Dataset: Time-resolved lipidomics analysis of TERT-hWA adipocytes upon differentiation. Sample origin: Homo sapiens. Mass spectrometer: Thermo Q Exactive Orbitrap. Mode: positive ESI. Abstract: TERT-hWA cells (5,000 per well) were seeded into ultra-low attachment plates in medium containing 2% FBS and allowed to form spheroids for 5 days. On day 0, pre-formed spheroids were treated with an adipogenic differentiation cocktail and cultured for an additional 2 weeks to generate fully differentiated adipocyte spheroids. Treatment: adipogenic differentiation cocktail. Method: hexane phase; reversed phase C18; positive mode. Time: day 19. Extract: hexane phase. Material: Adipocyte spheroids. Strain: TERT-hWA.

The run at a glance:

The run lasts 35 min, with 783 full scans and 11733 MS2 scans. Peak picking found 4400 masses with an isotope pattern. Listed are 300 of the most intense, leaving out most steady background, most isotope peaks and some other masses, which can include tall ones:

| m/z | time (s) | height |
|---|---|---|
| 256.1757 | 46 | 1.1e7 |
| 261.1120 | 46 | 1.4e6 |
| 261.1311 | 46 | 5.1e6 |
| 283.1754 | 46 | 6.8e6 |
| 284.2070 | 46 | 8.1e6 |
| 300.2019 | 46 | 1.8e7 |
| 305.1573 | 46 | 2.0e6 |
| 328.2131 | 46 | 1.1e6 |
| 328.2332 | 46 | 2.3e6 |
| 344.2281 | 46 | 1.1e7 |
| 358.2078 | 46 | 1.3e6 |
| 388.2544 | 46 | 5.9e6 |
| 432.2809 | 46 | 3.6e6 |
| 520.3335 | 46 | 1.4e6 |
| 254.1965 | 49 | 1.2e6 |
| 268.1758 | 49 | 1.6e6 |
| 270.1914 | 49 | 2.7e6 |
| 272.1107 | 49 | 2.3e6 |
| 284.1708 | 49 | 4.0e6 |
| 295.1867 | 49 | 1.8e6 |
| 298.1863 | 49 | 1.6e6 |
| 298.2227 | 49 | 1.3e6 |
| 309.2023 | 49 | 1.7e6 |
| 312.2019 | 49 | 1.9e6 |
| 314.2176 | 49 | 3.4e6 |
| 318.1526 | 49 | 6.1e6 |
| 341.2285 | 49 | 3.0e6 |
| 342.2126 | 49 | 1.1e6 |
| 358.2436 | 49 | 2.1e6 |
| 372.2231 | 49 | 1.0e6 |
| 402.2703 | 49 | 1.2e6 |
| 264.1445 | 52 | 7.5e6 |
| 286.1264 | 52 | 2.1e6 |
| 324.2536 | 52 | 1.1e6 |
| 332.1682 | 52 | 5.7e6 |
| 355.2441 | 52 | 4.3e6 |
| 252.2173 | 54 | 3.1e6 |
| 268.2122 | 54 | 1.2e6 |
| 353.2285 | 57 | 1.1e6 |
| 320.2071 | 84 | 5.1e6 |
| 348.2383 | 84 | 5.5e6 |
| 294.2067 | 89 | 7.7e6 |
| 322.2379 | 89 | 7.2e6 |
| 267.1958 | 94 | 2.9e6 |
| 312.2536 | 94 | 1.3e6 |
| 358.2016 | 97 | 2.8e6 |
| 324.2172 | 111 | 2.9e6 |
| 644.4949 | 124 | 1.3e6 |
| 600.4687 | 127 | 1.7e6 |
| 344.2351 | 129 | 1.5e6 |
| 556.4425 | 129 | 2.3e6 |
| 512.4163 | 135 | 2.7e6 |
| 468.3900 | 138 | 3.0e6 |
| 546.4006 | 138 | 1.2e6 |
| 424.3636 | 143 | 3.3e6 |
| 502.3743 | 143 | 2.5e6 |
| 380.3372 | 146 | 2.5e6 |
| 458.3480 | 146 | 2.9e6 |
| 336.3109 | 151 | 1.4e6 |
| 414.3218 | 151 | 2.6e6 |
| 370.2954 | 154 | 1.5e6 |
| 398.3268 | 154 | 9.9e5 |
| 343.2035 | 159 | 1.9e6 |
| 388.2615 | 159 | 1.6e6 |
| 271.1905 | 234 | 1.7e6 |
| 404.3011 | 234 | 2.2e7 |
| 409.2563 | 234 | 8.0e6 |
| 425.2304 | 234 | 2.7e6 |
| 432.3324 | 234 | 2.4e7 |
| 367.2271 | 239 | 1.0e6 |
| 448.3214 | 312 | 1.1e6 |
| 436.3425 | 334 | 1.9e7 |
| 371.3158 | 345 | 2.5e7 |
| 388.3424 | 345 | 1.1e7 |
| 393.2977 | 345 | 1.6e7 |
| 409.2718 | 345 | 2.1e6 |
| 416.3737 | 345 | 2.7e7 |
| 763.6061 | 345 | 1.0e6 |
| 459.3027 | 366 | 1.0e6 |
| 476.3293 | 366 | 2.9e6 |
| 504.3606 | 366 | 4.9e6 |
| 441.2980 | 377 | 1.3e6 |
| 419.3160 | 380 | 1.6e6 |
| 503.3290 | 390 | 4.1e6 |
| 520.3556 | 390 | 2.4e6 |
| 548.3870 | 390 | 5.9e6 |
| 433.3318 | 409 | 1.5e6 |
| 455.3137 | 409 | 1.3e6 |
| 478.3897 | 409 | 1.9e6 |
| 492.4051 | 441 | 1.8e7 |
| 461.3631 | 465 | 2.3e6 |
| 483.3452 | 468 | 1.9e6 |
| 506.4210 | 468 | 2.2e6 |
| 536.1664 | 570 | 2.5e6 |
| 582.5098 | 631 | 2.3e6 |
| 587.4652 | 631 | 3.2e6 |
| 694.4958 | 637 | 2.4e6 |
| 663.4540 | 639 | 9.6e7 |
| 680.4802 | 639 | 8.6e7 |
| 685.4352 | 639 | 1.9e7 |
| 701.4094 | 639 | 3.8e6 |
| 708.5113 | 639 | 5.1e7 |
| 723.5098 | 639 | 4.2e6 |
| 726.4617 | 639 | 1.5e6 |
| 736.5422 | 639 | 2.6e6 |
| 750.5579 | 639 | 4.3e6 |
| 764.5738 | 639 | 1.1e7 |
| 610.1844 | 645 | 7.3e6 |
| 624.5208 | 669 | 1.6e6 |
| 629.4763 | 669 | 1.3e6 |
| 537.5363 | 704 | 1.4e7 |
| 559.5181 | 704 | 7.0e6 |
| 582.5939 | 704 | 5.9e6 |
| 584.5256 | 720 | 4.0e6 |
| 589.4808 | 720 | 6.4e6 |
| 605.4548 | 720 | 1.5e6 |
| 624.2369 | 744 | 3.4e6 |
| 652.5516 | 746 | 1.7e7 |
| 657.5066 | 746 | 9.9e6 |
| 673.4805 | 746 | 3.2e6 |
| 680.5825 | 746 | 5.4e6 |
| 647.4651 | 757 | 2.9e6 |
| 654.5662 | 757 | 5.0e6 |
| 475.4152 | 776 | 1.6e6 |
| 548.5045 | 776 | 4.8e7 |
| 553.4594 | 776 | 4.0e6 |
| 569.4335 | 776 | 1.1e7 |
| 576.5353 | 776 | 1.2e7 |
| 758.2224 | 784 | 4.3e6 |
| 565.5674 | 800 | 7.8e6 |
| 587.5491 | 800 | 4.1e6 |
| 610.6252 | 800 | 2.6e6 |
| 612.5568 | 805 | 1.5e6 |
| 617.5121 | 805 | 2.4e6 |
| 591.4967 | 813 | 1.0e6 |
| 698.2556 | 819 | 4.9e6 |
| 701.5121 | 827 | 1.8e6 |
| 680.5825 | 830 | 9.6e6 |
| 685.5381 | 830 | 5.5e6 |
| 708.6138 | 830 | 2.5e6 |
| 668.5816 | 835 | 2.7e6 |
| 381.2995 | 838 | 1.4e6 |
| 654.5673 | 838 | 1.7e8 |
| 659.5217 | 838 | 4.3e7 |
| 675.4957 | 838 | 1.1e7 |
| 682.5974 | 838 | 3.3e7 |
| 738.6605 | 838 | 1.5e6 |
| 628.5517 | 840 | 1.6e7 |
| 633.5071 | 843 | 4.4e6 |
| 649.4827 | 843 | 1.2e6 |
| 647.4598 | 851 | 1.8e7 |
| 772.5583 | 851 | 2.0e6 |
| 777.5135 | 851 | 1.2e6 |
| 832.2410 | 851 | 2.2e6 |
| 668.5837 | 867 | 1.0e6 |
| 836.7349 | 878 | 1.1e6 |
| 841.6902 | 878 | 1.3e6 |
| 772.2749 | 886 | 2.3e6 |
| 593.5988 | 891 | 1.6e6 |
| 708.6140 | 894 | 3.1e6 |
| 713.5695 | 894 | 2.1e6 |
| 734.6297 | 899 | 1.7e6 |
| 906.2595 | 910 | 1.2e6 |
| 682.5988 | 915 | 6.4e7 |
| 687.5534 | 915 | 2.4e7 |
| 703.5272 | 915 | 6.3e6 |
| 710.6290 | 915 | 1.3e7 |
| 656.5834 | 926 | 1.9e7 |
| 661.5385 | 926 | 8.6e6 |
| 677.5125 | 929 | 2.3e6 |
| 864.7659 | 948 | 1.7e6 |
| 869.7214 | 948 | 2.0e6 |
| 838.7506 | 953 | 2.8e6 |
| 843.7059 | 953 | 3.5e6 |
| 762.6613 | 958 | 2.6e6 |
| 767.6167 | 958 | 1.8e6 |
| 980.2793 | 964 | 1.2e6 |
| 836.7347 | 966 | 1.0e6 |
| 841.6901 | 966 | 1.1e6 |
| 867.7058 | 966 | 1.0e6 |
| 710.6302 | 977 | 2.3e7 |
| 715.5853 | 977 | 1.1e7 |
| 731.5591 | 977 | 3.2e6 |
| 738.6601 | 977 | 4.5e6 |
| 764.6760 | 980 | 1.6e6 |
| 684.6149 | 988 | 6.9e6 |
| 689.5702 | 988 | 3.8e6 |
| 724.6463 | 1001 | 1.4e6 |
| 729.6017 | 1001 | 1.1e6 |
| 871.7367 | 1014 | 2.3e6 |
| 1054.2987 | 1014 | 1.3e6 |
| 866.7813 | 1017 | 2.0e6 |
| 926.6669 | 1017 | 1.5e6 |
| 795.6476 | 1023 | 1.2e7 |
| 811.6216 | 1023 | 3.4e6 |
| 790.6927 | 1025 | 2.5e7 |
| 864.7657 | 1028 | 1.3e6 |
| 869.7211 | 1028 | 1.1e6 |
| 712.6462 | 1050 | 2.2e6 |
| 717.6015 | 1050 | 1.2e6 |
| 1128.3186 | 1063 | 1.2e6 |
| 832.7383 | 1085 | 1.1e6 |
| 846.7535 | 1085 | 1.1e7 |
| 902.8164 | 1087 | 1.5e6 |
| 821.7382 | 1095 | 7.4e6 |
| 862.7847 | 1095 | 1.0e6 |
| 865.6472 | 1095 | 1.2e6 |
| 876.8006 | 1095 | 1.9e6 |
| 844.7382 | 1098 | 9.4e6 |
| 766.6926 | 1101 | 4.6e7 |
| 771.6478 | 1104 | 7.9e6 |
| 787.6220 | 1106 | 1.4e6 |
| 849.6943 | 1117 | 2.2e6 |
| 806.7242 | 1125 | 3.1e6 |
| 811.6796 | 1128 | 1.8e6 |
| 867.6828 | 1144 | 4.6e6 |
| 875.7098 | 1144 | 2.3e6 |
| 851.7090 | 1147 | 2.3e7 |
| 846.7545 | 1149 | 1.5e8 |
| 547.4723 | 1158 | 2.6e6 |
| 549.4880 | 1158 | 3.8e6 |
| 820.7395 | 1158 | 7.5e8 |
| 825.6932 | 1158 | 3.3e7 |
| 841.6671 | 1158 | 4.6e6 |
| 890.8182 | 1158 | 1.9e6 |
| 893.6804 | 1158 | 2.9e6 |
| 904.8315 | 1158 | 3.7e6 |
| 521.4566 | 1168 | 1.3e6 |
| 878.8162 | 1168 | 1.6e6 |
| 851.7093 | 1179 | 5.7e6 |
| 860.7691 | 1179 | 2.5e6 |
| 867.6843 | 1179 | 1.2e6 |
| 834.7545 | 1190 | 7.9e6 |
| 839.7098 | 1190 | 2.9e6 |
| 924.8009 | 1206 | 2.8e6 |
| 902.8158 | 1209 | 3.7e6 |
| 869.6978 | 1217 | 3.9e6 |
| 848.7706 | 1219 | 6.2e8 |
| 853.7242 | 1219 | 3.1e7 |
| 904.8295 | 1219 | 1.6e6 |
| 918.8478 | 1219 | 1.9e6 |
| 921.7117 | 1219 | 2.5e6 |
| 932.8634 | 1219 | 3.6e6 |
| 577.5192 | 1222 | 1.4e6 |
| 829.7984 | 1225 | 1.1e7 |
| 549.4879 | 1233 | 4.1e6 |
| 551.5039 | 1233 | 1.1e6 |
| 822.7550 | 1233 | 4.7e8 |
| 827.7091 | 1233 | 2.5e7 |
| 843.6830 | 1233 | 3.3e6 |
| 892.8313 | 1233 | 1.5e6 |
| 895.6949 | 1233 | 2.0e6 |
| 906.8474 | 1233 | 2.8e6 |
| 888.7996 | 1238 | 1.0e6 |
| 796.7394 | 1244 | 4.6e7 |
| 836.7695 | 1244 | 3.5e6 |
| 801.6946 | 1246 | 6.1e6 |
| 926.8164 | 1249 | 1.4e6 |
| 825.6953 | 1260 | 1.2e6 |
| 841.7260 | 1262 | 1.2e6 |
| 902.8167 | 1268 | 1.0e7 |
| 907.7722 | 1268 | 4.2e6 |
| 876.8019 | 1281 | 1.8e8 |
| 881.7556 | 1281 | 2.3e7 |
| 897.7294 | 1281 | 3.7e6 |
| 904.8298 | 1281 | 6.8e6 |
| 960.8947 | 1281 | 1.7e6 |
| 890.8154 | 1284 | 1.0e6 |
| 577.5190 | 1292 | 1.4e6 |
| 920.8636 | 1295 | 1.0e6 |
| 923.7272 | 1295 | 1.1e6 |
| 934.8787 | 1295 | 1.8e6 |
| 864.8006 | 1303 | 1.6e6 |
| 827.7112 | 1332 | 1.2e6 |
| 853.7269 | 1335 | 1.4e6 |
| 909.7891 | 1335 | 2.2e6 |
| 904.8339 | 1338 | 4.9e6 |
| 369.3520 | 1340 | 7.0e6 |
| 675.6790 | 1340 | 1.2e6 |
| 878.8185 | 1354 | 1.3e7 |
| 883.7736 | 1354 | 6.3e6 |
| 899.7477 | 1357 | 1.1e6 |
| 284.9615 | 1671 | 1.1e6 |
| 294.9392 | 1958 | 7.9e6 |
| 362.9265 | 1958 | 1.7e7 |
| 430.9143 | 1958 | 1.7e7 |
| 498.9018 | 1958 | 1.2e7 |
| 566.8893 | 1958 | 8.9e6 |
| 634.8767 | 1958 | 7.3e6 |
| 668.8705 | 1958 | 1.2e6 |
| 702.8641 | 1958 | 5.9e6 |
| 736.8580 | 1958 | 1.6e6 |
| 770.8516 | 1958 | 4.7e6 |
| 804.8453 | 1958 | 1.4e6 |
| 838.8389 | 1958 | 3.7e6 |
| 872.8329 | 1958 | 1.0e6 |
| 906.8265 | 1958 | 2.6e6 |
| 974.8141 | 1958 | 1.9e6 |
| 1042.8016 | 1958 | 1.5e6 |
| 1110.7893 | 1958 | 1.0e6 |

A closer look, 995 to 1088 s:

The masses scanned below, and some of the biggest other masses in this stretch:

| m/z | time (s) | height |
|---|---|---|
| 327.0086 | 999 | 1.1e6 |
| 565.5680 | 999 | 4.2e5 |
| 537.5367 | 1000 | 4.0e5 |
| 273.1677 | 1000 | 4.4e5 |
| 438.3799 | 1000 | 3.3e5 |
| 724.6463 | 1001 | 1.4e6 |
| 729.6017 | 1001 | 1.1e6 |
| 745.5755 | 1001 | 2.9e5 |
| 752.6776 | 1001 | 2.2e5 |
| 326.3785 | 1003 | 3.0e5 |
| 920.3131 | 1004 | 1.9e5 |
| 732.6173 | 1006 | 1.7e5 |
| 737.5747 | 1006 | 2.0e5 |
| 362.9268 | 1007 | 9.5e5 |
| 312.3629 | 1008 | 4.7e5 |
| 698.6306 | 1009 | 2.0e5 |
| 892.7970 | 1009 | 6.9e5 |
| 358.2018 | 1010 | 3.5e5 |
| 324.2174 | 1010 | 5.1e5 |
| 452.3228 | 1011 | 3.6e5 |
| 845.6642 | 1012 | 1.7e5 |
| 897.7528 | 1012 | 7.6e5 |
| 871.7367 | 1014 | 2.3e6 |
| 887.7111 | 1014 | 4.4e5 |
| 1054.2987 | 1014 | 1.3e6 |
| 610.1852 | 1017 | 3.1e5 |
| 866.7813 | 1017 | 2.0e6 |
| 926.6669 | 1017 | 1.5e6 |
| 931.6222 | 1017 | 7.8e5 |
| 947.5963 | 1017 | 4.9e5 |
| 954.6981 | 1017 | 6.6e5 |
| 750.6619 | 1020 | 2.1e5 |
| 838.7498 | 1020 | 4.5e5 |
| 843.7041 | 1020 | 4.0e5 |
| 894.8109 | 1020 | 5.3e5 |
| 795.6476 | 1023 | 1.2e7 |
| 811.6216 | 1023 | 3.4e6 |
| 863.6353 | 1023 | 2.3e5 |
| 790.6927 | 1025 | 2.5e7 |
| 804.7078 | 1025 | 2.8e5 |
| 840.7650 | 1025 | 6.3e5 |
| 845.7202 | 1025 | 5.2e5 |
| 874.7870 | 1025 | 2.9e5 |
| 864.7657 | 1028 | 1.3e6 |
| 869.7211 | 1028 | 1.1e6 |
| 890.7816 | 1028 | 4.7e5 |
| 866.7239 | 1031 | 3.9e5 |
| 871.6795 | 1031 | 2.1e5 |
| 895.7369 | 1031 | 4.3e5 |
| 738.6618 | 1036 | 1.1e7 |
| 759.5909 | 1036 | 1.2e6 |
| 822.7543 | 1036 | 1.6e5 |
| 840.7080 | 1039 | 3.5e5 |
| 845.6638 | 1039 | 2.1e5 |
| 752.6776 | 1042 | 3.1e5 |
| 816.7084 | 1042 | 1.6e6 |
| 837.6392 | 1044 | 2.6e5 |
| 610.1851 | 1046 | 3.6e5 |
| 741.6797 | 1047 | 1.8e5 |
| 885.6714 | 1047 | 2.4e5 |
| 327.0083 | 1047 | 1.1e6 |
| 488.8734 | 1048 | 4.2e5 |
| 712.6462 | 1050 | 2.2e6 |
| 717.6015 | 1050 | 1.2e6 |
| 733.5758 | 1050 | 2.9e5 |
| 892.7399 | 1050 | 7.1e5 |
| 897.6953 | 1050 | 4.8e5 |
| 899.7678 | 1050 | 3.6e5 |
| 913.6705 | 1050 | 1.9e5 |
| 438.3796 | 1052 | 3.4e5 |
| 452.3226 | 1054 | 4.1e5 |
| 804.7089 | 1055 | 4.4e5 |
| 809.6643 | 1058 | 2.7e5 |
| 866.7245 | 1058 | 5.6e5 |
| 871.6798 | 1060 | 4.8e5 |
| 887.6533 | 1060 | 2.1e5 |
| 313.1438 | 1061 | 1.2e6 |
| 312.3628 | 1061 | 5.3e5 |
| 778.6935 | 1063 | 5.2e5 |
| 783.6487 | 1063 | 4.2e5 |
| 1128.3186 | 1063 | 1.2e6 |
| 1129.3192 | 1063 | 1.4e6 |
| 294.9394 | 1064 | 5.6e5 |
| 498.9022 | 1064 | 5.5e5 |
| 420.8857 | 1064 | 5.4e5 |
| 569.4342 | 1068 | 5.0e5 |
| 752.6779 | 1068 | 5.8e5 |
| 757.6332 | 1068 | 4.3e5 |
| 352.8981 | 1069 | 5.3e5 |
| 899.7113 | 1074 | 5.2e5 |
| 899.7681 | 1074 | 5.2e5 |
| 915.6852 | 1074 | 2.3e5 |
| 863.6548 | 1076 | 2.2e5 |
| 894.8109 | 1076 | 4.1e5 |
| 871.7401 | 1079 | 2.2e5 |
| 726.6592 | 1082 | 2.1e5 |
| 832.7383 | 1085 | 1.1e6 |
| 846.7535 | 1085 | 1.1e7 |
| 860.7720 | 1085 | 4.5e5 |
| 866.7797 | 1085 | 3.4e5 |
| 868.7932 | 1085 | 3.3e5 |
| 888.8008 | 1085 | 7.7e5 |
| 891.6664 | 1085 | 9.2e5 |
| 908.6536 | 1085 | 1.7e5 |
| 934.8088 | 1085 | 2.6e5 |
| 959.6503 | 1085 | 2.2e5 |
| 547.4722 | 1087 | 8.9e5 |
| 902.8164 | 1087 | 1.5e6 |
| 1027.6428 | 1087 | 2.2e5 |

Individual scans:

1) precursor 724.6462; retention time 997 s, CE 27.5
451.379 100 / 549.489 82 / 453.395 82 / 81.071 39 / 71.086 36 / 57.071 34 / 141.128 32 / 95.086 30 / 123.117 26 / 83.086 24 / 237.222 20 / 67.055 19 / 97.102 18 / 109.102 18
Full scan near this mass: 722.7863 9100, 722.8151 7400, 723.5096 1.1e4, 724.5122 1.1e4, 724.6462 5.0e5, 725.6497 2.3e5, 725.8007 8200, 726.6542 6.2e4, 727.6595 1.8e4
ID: [M+NH4]+ of TG 41:1, C44H82O6 (rule-based lipid annotation).

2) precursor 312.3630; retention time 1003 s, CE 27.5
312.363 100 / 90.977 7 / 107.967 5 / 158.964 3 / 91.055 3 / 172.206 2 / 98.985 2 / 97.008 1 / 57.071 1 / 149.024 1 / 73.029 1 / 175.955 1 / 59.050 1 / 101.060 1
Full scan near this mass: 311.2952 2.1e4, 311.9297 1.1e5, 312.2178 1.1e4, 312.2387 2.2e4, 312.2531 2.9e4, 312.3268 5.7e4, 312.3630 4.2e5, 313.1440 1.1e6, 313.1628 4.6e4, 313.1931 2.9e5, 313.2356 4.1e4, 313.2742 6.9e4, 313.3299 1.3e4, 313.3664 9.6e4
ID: Ion formula probably C21H46N+. This spectrum alone may not be enough to confirm it.

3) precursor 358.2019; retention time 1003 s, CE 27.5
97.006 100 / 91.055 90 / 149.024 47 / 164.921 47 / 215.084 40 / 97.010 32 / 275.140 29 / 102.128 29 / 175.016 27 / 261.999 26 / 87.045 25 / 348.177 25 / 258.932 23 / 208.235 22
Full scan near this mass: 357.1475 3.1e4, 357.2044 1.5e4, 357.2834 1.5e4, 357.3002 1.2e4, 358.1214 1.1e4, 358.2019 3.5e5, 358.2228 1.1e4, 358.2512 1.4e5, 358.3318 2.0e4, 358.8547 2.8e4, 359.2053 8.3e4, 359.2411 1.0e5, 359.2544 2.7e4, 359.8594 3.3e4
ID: Ion formula probably C21H28NO4+. A better scan would help confirm this. Much of the strong signal is not assigned to this ion.

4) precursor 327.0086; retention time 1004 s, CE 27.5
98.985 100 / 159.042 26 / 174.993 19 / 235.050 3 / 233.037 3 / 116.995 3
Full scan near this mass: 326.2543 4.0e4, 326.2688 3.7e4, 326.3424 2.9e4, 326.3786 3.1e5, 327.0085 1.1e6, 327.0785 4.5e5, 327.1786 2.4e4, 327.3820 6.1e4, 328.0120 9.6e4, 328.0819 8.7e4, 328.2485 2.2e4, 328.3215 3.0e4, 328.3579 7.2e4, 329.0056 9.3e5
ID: Ion formula probably C9H19Cl3O4P+.

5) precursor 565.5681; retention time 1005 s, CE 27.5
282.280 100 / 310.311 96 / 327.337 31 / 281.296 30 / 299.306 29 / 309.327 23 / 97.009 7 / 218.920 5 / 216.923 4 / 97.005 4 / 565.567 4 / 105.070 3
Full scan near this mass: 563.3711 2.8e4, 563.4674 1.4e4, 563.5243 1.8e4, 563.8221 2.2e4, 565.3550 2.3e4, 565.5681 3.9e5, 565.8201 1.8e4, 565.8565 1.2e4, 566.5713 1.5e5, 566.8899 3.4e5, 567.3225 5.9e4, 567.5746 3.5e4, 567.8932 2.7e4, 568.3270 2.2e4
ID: [M+H]+ of C36H72N2O2; probably N-[2-(hexadecanoylamino)ethyl]octadecanamide, CCCCCCCCCCCCCCCCCC(=O)NCCNC(=O)CCCCCCCCCCCCCCC or a near isomer. Confidence 0.72.

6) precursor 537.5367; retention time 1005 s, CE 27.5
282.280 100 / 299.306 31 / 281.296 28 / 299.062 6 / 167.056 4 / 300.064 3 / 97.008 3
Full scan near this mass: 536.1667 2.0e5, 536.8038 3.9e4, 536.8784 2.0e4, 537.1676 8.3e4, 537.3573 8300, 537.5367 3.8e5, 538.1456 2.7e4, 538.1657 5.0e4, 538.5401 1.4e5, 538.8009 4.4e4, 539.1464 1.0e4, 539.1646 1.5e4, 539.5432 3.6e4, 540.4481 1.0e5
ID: [M+H]+ of C34H68N2O2; probably N-[2-(hexadecanoylamino)ethyl]hexadecanamide, CCCCCCCCCCCCCCCC(=O)NCCNC(=O)CCCCCCCCCCCCCCC or a near isomer. Confidence 0.73. Class: Fatty Acyls.

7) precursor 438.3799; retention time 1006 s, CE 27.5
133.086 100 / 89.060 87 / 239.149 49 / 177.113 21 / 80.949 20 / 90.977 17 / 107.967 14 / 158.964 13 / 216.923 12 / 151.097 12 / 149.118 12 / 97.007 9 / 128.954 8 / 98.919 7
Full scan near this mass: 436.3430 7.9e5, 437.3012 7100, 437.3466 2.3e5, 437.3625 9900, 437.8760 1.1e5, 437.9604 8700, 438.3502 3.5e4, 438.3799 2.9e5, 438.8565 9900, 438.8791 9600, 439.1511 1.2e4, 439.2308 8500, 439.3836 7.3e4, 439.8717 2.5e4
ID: Likely formula C23H48O6 ([M+NH4]+, ion C23H52NO6+). Confidence 0.86. Class: Organooxygen compounds.
Structure candidates for C23H48O6 [M+NH4]+, most likely first:
  2-[2-[2-[2-(2-tridecoxyethoxy)ethoxy]ethoxy]ethoxy]ethanol, CCCCCCCCCCCCCOCCOCCOCCOCCOCCO 0.13
  CCCCCCCCCCCC(C)OCCOCCOCCOCCOCCO (in silico) 0.08
  CCCCCCCC(CCCCC)OCCOCCOCCOCCOCCO 0.03
  not listed 0.76

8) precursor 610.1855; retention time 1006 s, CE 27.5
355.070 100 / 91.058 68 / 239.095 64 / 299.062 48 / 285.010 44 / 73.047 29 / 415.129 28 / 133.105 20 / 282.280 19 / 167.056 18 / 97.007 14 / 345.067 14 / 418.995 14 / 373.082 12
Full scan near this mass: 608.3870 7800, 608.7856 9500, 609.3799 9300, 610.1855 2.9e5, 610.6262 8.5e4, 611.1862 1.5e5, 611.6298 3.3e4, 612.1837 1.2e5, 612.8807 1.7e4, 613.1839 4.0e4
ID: Likely siloxane background ion. Confidence 0.95.

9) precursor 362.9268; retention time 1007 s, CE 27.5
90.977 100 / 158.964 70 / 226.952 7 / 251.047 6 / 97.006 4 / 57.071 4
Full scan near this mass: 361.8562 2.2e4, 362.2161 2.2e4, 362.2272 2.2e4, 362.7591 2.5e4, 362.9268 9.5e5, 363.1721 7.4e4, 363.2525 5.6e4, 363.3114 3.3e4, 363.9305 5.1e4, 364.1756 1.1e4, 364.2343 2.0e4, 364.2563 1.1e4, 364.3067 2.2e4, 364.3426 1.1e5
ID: Likely salt cluster ion. Confidence 0.94.

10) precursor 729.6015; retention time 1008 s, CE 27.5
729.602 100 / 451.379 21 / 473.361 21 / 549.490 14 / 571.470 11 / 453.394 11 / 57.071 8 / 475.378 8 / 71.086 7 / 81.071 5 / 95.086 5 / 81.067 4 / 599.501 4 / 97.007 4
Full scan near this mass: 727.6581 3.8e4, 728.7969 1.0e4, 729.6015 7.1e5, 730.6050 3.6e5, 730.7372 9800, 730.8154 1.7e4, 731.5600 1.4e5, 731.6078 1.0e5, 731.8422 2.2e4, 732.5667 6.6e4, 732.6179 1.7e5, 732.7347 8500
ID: Comes out with scan 1, and the two masses fit one molecule, C44H82O6, as [M+NH4]+ there and [M+Na]+ here. The ion is then C44H82NaO6+.

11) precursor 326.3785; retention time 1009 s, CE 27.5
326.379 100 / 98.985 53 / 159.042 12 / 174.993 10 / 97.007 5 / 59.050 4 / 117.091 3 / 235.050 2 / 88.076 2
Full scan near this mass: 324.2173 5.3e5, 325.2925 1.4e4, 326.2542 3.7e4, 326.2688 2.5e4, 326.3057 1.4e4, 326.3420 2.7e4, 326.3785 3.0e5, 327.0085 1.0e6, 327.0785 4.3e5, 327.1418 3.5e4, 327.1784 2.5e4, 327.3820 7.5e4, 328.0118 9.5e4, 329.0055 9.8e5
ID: Small ions: 117.091 C6H13O2+, 59.050 C3H7O+. No confident formula. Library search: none.

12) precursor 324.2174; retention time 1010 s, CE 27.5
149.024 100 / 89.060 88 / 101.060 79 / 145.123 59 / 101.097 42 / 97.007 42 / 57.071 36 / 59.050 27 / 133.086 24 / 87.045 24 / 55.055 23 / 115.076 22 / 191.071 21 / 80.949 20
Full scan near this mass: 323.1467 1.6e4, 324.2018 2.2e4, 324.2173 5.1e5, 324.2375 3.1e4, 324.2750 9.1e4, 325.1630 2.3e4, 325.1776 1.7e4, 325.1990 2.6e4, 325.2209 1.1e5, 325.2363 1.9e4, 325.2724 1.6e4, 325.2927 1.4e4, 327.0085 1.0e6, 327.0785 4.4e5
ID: Tentatively Dipentyl phthalate, CCCCCOC(=O)c1ccccc1C(=O)OCCCCC or a related isomer (C18H26O4, [M+NH4]+). Confidence 0.58.

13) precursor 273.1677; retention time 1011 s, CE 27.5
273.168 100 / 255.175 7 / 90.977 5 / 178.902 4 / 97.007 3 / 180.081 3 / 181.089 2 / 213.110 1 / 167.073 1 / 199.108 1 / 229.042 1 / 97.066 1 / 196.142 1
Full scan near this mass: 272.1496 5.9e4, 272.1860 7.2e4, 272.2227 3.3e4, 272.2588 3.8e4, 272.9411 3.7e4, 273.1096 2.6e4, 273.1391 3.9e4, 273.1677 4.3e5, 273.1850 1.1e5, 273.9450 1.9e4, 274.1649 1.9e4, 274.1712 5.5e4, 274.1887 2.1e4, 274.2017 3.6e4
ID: Ion formula C12H26NaO5+; adduct and structure open. Another ion of the same compound would help confirm this.

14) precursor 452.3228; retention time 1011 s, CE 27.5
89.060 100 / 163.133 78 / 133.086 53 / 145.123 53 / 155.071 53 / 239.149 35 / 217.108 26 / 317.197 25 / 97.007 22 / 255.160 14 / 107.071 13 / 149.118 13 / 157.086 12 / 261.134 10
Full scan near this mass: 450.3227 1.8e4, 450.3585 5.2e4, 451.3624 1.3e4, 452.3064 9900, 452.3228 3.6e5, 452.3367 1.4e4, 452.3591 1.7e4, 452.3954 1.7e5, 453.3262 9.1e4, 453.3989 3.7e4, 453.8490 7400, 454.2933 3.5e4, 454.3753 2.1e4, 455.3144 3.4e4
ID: [M+NH4]+ of C22H42O8, probably Bis[2-(2-butoxyethoxy)ethyl] hexandioate, CCCCOCCOCCOC(=O)CCCCC(=O)OCCOCCOCCCC. Confidence 0.72.
Structure candidates for C22H42O8 [M+NH4]+, most likely first:
  Bis[2-(2-butoxyethoxy)ethyl] hexandioate, CCCCOCCOCCOC(=O)CCCCC(=O)OCCOCCOCCCC 0.72
  not listed 0.28

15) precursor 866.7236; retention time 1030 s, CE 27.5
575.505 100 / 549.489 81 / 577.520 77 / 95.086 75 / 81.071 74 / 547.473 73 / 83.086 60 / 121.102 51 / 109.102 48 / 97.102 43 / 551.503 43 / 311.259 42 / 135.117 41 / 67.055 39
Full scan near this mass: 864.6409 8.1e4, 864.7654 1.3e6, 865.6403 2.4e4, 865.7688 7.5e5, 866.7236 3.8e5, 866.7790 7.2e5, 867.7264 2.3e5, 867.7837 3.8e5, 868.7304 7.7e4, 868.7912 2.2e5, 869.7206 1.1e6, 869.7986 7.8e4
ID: Likely formula C55H92O6 ([M+NH4]+, ion C55H96NO6+). Confidence 0.90. Class: Glycerolipids.

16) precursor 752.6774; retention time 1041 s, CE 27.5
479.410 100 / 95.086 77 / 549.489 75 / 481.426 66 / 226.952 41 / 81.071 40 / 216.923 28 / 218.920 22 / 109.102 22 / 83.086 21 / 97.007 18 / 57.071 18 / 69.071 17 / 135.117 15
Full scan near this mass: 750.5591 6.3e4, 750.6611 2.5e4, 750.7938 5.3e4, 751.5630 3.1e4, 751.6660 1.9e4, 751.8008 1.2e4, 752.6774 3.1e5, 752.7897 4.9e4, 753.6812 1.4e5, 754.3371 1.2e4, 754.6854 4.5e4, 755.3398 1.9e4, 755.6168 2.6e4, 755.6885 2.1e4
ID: Ion formula C46H90NO6+; adduct and structure open. A better scan would help confirm this. Confidence 0.94.

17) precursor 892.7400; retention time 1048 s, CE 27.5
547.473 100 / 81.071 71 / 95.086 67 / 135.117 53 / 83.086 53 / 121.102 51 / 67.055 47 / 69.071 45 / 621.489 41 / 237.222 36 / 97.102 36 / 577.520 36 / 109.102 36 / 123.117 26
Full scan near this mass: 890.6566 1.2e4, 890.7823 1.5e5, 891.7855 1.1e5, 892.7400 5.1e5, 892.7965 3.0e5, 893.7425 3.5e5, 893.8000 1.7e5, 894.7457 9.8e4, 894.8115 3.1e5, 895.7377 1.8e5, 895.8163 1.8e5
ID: Level 3: TG 54:8 | C57H94O6 | [M+NH4]+.

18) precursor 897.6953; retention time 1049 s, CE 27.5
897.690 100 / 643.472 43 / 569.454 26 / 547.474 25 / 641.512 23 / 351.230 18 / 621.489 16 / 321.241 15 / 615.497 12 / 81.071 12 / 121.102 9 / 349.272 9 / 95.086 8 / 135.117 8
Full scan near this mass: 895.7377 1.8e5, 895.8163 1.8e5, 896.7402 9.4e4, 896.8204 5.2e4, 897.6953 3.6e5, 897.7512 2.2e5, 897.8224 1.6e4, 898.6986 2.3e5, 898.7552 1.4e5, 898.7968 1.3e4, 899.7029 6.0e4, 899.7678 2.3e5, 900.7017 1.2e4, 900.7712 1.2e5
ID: Appears at about the same time as scan 17, and the two masses fit one molecule, C57H94O6, as [M+NH4]+ there and [M+Na]+ here. Without that clue: Small ions: 135.117 C10H15+, 121.102 C9H13+, 95.086 C7H11+, 81.071 C6H9+. No confident formula. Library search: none.

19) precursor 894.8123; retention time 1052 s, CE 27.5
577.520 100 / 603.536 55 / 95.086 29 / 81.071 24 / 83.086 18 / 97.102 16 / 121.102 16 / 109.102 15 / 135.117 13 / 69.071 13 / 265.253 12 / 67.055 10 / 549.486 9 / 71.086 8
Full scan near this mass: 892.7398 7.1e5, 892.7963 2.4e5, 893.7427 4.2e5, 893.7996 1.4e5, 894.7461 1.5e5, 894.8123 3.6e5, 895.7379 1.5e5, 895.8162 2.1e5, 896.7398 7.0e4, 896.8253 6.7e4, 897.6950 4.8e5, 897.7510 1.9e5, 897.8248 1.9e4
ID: Likely formula C55H104O7 ([M+NH4]+, ion C55H108NO7+). Confidence 0.90. Class: Glycerolipids.

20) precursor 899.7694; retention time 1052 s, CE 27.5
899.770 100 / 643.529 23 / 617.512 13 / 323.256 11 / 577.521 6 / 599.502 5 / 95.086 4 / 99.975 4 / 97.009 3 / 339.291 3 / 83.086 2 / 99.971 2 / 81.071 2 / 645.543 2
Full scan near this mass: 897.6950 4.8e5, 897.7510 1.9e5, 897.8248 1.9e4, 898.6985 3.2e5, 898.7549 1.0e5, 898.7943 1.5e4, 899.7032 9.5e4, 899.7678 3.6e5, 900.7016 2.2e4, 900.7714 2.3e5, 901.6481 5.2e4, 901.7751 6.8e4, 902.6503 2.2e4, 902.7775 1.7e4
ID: Likely formula C55H104O7 ([M+Na]+, ion C55H104NaO7+). Confidence 0.74. Class: Glycerolipids. A better scan would help confirm this.

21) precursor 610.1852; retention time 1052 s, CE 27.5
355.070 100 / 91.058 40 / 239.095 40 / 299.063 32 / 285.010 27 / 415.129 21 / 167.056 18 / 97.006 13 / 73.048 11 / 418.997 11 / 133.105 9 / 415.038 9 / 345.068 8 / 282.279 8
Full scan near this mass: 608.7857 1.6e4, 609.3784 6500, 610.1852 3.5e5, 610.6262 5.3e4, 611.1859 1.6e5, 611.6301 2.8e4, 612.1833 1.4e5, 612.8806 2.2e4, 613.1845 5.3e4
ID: Likely siloxane background ion. Confidence 0.95.

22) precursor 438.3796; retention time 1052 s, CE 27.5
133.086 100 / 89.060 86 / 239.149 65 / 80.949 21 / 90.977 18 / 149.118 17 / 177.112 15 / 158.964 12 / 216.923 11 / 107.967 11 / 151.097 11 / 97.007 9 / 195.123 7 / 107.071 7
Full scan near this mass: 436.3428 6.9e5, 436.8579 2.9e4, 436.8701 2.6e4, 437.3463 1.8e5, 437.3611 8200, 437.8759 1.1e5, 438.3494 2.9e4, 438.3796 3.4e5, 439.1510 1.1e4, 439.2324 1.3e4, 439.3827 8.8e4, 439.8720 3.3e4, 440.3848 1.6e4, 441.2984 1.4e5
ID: Likely formula C23H48O6 ([M+NH4]+, ion C23H52NO6+). Confidence 0.90. Class: Organooxygen compounds.

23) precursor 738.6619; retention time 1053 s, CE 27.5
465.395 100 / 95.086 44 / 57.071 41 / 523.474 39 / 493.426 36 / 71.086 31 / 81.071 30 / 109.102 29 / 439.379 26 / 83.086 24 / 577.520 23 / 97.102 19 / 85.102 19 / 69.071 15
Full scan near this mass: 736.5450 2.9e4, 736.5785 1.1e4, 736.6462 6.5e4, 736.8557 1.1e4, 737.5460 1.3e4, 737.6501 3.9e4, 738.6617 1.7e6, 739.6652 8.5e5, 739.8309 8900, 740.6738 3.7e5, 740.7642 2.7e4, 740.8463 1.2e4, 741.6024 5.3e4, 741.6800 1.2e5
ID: triacylglycerol; TG 42:1; C45H84O6; [M+NH4]+.

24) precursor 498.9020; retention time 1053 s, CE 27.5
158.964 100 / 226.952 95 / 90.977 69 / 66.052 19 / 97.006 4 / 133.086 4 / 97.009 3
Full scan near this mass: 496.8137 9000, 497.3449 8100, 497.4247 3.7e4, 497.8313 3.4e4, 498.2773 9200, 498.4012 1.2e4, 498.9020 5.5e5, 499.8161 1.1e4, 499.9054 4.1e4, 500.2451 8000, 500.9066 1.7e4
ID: Likely salt cluster ion. Confidence 0.96.

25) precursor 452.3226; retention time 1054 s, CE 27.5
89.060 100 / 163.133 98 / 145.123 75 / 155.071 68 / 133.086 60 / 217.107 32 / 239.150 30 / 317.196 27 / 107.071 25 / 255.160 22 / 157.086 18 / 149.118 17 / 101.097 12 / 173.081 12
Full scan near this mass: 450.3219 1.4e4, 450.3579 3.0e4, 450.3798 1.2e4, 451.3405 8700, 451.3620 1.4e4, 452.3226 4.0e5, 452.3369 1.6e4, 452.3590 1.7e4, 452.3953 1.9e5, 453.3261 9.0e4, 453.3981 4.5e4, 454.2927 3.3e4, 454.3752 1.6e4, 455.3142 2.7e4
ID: [M+NH4]+ of C22H42O8, probably Bis[2-(2-butoxyethoxy)ethyl] hexandioate, CCCCOCCOCCOC(=O)CCCCC(=O)OCCOCCOCCCC. Confidence 0.72.
Structure candidates for C22H42O8 [M+NH4]+, most likely first:
  Bis[2-(2-butoxyethoxy)ethyl] hexandioate, CCCCOCCOCCOC(=O)CCCCC(=O)OCCOCCOCCCC 0.72
  not listed 0.28

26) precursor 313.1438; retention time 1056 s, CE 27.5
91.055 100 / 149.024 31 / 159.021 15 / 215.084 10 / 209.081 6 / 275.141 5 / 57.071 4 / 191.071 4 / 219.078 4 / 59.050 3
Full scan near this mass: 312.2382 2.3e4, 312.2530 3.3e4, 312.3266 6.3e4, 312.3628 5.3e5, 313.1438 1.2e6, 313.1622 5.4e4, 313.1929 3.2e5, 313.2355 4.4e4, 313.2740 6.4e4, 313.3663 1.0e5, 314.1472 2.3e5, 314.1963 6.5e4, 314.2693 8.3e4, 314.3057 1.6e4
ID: [M+H]+ of C19H20O4; probably Benzyl butyl phthalate, CCCCOC(=O)c1ccccc1C(=O)OCc1ccccc1 or a near isomer. Confidence 0.83. Class: Benzene and substituted derivatives.

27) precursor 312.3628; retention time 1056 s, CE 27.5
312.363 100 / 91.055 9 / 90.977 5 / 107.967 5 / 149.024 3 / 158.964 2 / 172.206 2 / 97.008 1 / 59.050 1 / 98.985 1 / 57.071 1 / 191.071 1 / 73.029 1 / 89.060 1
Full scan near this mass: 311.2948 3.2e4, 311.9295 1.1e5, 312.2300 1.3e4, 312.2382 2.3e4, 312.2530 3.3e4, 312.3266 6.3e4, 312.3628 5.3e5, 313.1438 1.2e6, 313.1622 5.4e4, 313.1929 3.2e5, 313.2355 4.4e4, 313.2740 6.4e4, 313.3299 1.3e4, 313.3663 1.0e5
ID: Ion formula probably C21H46N+. This spectrum alone may not be enough to confirm it.

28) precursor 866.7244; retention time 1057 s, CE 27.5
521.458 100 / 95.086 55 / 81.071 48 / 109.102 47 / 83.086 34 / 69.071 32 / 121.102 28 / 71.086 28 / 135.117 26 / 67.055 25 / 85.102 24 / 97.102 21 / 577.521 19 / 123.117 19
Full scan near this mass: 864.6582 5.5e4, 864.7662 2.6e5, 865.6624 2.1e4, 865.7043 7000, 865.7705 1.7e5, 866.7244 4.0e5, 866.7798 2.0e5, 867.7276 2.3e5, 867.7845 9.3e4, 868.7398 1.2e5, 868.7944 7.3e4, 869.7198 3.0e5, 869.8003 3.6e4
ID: Level 3: TG 52:7 | C55H92O6 | [M+NH4]+.

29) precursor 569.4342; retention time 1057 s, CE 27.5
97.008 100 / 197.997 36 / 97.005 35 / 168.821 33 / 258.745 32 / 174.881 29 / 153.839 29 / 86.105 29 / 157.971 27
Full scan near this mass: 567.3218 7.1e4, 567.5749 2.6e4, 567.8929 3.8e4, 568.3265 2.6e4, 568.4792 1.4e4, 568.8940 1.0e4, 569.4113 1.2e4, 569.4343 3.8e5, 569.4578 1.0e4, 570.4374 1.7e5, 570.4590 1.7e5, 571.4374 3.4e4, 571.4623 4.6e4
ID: Ion formula C35H62KO3+; adduct and structure open. Another ion of the same compound would help confirm this. Much of the strong signal is not assigned to this ion.

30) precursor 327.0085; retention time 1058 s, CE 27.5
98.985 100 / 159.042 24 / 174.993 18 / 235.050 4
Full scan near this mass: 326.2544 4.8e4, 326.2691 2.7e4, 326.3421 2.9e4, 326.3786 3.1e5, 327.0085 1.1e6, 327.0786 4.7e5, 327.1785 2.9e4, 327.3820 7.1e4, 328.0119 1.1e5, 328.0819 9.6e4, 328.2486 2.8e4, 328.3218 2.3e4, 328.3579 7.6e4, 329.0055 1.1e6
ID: Ion formula probably C9H19Cl3O4P+.

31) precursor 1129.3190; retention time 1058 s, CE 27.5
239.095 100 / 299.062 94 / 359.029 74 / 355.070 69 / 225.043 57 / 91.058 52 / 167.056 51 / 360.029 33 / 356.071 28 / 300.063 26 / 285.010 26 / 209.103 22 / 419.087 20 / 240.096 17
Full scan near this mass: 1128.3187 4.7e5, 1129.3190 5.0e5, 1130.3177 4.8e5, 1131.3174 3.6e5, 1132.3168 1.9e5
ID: Likely siloxane background ion. Confidence 0.95.

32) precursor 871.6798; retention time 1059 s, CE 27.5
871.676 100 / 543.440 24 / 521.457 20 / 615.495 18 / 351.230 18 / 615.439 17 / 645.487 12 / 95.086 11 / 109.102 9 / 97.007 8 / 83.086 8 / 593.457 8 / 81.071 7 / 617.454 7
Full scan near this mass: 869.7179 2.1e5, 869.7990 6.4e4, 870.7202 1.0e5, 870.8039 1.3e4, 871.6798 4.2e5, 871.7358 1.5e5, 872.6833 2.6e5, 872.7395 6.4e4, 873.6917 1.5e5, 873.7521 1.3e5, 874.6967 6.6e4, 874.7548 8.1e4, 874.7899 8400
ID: Comes out with scan 28, and together they fit one molecule, C55H92O6, as [M+NH4]+ there and [M+Na]+ here. From this scan alone: Small ions: 109.102 C8H13+, 95.086 C7H11+, 83.086 C6H11+, 81.071 C6H9+. No confident formula. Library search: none.

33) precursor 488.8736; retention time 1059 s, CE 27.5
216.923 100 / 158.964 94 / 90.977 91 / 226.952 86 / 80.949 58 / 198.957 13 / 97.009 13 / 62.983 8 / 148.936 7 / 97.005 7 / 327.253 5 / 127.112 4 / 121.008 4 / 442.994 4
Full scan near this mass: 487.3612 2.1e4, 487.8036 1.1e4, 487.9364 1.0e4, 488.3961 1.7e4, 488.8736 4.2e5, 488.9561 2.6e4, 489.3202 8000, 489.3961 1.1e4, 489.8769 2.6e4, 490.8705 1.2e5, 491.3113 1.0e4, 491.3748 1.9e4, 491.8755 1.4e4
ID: Likely inorganic or metal-containing ion. Confidence 0.80.

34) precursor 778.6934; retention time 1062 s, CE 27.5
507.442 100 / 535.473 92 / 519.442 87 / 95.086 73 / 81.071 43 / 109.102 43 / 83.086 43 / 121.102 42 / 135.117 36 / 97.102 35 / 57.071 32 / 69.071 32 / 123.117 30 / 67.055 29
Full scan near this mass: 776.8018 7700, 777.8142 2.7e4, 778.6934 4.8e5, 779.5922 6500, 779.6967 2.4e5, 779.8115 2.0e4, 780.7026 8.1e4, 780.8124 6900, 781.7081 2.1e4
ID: Ion formula C48H92NO6+; adduct and structure open. Confidence 1.00. Class: Glycerolipids.

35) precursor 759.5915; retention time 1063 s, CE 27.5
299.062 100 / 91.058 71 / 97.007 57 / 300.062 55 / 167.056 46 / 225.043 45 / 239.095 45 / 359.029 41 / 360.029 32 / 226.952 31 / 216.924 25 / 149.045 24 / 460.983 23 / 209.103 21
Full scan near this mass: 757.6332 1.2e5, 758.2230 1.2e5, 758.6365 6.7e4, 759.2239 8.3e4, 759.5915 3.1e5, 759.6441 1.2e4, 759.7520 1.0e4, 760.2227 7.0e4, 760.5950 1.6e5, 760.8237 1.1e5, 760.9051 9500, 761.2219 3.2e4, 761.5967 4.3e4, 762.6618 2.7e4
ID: Comes out with scan 23, and together they fit one molecule, C45H84O6, as [M+NH4]+ there and [M+K]+ here. Without that clue: Small ions: 149.045 C5H9O5+. No confident formula. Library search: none.

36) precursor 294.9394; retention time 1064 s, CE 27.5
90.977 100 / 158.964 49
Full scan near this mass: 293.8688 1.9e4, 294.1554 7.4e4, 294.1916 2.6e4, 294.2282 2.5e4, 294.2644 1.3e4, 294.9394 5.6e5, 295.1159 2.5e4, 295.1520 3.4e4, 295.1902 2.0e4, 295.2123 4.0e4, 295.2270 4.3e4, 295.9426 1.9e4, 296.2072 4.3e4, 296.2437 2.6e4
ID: Likely salt cluster ion. Confidence 0.80.

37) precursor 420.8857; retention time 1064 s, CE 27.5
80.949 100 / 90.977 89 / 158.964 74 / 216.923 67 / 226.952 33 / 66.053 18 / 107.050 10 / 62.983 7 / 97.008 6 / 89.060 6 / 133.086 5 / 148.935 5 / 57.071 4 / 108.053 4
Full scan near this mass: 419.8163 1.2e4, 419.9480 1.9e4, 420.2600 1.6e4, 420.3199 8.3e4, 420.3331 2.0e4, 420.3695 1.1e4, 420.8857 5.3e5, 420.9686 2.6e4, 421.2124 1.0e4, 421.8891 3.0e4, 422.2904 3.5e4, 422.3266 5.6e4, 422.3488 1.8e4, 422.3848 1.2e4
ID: Likely inorganic or metal-containing ion. Confidence 0.80.

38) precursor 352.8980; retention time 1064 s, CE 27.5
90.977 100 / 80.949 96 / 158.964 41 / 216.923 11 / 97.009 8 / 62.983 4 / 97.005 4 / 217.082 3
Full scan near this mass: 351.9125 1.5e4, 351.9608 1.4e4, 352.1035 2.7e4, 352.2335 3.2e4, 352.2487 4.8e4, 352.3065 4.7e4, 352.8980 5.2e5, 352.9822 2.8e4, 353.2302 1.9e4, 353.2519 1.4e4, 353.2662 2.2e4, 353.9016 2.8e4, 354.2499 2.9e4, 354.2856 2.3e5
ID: Likely inorganic or metal-containing ion. Confidence 0.80.

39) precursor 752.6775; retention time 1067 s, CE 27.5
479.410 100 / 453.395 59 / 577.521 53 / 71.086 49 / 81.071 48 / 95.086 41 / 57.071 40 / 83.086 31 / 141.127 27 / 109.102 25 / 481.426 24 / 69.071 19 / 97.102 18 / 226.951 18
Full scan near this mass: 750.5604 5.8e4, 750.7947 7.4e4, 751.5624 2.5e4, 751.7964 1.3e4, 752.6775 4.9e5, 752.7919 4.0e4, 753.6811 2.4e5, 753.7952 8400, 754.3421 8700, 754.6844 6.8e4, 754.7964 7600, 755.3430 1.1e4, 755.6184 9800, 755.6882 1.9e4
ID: Ion formula C46H90NO6+; adduct and structure open. Confidence 0.99. Class: Glycerolipids.

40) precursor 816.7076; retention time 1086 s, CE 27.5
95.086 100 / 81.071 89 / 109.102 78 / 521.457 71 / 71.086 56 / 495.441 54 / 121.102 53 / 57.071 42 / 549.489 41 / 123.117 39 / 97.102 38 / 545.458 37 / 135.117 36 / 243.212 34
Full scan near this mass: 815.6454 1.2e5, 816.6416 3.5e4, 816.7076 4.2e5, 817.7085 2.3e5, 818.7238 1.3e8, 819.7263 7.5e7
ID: Level 3: TG 48:4 | C51H90O6 | [M+NH4]+. Sum composition; the individual chains are not resolved.

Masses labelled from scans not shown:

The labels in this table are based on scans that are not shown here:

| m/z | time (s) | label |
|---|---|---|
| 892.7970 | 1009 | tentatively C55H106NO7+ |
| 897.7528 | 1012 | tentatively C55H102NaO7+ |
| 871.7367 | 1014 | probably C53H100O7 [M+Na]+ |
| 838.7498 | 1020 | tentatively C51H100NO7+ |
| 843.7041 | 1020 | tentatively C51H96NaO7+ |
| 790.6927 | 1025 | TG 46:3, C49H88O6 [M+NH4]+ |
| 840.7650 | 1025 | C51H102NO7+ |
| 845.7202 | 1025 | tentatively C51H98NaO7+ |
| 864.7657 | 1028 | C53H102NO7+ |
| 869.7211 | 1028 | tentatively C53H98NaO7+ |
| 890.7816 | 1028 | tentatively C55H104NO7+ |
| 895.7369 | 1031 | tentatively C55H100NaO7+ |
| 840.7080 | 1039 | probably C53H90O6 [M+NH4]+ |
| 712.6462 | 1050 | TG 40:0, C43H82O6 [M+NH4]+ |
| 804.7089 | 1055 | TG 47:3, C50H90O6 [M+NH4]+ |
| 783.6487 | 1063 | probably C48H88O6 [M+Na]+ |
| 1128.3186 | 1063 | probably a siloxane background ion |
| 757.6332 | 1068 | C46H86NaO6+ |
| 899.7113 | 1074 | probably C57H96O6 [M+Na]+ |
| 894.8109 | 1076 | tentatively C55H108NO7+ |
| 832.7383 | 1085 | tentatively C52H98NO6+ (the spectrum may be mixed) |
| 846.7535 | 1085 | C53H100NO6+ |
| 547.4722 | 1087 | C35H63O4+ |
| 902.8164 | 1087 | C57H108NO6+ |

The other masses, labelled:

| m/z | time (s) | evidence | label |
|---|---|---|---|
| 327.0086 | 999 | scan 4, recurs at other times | tentatively C9H19Cl3O4P+ (perhaps background, or a peak's tail) |
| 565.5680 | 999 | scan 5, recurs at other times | likely N-[2-(hexadecanoylamino)ethyl]octadecanamide or an isomer, C36H72N2O2 [M+H]+, usually a lab contaminant (perhaps background, or a peak's tail) |
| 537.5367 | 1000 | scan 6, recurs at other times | likely N-[2-(hexadecanoylamino)ethyl]hexadecanamide or an isomer, C34H68N2O2 [M+H]+, usually a lab contaminant (perhaps background, or a peak's tail) |
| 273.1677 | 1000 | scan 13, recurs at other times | probably C12H26NaO5+ (perhaps background, or a peak's tail) |
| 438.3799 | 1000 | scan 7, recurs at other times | probably C23H48O6 [M+NH4]+ (perhaps background, or a peak's tail) |
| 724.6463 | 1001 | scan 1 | TG 41:1, C44H82O6 [M+NH4]+ |
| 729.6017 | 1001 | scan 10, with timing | probably [M+Na]+ of the molecule that gives 724.6463 (TG 41:1) |
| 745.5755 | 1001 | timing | probably [M+K]+ of the molecule that gives 724.6463 (TG 41:1) |
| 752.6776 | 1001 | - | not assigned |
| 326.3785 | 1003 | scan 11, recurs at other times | not assigned (perhaps background, or a peak's tail) |
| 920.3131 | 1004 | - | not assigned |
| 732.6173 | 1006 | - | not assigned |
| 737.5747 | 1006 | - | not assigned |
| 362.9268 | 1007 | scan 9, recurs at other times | probably a salt cluster ion (perhaps background, or a peak's tail) |
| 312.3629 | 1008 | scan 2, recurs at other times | tentatively C21H46N+ (perhaps background, or a peak's tail) |
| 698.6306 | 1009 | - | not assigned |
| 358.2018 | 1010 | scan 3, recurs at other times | tentatively C21H28NO4+ (the spectrum may be mixed) (perhaps background, or a peak's tail) |
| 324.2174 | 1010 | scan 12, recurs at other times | tentatively Dipentyl phthalate or an isomer, C18H26O4 [M+NH4]+, usually a lab contaminant (perhaps background, or a peak's tail) |
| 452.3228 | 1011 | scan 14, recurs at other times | likely Bis[2-(2-butoxyethoxy)ethyl] hexandioate, C22H42O8 [M+NH4]+, usually a lab contaminant (perhaps background, or a peak's tail) |
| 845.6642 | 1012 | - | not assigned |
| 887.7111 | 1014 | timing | probably [M+K]+ of the molecule that gives 871.7367 (C53H100O7) |
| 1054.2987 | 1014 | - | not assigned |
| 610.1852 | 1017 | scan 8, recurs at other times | probably a siloxane background ion (perhaps background, or a peak's tail) |
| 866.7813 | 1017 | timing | probably [M+NH4]+ of the molecule that gives 871.7367 (C53H100O7) |
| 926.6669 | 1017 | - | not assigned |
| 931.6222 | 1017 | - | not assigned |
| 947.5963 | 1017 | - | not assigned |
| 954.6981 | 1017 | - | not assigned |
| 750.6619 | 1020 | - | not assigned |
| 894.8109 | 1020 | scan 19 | probably C55H104O7 [M+NH4]+ |
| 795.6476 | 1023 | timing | probably [M+Na]+ of the molecule that gives 790.6927 (TG 46:3) |
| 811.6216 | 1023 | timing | probably [M+K]+ of the molecule that gives 790.6927 (TG 46:3) |
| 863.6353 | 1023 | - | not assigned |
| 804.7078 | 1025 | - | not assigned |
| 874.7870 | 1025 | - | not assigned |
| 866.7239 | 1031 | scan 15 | probably C55H92O6 [M+NH4]+ |
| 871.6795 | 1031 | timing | probably [M+Na]+ of the molecule that gives 866.7239 (C55H92O6) |
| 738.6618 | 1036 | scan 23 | TG 42:1, C45H84O6 [M+NH4]+ |
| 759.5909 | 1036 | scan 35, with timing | probably [M+K]+ of the molecule that gives 738.6618 (TG 42:1) |
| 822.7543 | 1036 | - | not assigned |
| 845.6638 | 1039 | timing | probably [M+Na]+ of the molecule that gives 840.7080 (C53H90O6) |
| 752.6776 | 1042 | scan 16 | probably C46H90NO6+ |
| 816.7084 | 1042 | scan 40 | TG 48:4, C51H90O6 [M+NH4]+ |
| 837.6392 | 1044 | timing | probably [M+K]+ of the molecule that gives 816.7084 (TG 48:4) |
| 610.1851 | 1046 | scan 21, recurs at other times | probably a siloxane background ion (perhaps background, or a peak's tail) |
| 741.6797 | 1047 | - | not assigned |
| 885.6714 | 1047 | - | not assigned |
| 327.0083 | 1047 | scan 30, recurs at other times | tentatively C9H19Cl3O4P+ (perhaps background, or a peak's tail) |
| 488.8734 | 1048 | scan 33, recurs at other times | probably an inorganic or metal-containing ion (perhaps background, or a peak's tail) |
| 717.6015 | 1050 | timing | probably [M+Na]+ of the molecule that gives 712.6462 (TG 40:0) |
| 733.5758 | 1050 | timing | probably [M+K]+ of the molecule that gives 712.6462 (TG 40:0) |
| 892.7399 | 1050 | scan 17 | TG 54:8, C57H94O6 [M+NH4]+ |
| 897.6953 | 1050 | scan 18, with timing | probably [M+Na]+ of the molecule that gives 892.7399 (TG 54:8) |
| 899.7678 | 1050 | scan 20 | probably C55H104O7 [M+Na]+ |
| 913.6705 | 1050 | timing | probably [M+K]+ of the molecule that gives 892.7399 (TG 54:8) |
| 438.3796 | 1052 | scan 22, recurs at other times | probably C23H48O6 [M+NH4]+ (perhaps background, or a peak's tail) |
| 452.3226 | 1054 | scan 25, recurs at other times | likely Bis[2-(2-butoxyethoxy)ethyl] hexandioate, C22H42O8 [M+NH4]+, usually a lab contaminant (perhaps background, or a peak's tail) |
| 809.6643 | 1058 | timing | probably [M+Na]+ of the molecule that gives 804.7089 (TG 47:3) |
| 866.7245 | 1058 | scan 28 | TG 52:7, C55H92O6 [M+NH4]+ |
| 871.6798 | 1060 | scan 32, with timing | probably [M+Na]+ of the molecule that gives 866.7245 (TG 52:7) |
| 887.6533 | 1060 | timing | probably [M+K]+ of the molecule that gives 866.7245 (TG 52:7) |
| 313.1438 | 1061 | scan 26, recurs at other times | likely Benzyl butyl phthalate or an isomer, C19H20O4 [M+H]+, usually a lab contaminant (perhaps background, or a peak's tail) |
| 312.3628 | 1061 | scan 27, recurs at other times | tentatively C21H46N+ (perhaps background, or a peak's tail) |
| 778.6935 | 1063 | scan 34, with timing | probably [M+NH4]+ of the molecule that gives 783.6487 (C48H88O6) |
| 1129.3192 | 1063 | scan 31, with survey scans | probably an isotope peak of 1128.3186 |
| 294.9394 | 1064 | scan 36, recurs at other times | probably a salt cluster ion (perhaps background, or a peak's tail) |
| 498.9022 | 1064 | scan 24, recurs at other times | probably a salt cluster ion (perhaps background, or a peak's tail) |
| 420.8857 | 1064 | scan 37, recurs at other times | probably an inorganic or metal-containing ion (perhaps background, or a peak's tail) |
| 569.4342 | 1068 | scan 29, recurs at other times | probably C35H62KO3+ (the spectrum may be mixed) (perhaps background, or a peak's tail) |
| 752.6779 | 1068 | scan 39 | C46H90NO6+ |
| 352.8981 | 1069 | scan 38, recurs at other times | probably an inorganic or metal-containing ion (perhaps background, or a peak's tail) |
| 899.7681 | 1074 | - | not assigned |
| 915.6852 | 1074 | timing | probably [M+K]+ of the molecule that gives 899.7113 (C57H96O6) |
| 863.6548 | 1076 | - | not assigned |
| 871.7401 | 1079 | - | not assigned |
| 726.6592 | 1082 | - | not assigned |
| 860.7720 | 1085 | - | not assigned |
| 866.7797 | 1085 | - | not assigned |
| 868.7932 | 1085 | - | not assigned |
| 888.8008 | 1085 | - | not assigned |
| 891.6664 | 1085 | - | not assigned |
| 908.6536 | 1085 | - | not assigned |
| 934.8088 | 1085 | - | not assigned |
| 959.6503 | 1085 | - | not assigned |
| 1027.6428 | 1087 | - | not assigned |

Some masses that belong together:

- At 1001 s, 3 masses probably come from one molecule, TG 41:1 (C44H82O6): 724.6463 [M+NH4]+, 729.6017 [M+Na]+ and 745.5755 [M+K]+.
- At 1014 s, 3 masses probably come from one molecule, C53H100O7: 871.7367 [M+Na]+, 866.7813 [M+NH4]+ and 887.7111 [M+K]+.
- At 1025 s, 3 masses probably come from one molecule, TG 46:3 (C49H88O6): 790.6927 [M+NH4]+, 795.6476 [M+Na]+ and 811.6216 [M+K]+.
- At 1031 s, 2 masses probably come from one molecule, C55H92O6: 866.7239 [M+NH4]+ and 871.6795 [M+Na]+.
- At 1036 s, 2 masses probably come from one molecule, TG 42:1 (C45H84O6): 738.6618 [M+NH4]+ and 759.5909 [M+K]+.
- At 1039 s, 2 masses probably come from one molecule, C53H90O6: 840.7080 [M+NH4]+ and 845.6638 [M+Na]+.
- At 1042 s, 2 masses probably come from one molecule, TG 48:4 (C51H90O6): 816.7084 [M+NH4]+ and 837.6392 [M+K]+.
- At 1050 s, 3 masses probably come from one molecule, TG 54:8 (C57H94O6): 892.7399 [M+NH4]+, 897.6953 [M+Na]+ and 913.6705 [M+K]+.
- At 1050 s, 3 masses probably come from one molecule, TG 40:0 (C43H82O6): 712.6462 [M+NH4]+, 717.6015 [M+Na]+ and 733.5758 [M+K]+.
- At 1055 s, 2 masses probably come from one molecule, TG 47:3 (C50H90O6): 804.7089 [M+NH4]+ and 809.6643 [M+Na]+.
- At 1058 s, 3 masses probably come from one molecule, TG 52:7 (C55H92O6): 866.7245 [M+NH4]+, 871.6798 [M+Na]+ and 887.6533 [M+K]+.
- At 1063 s, 2 masses probably come from one molecule, C48H88O6: 783.6487 [M+Na]+ and 778.6935 [M+NH4]+.
- At 1074 s, 2 masses probably come from one molecule, C57H96O6: 899.7113 [M+Na]+ and 915.6852 [M+K]+.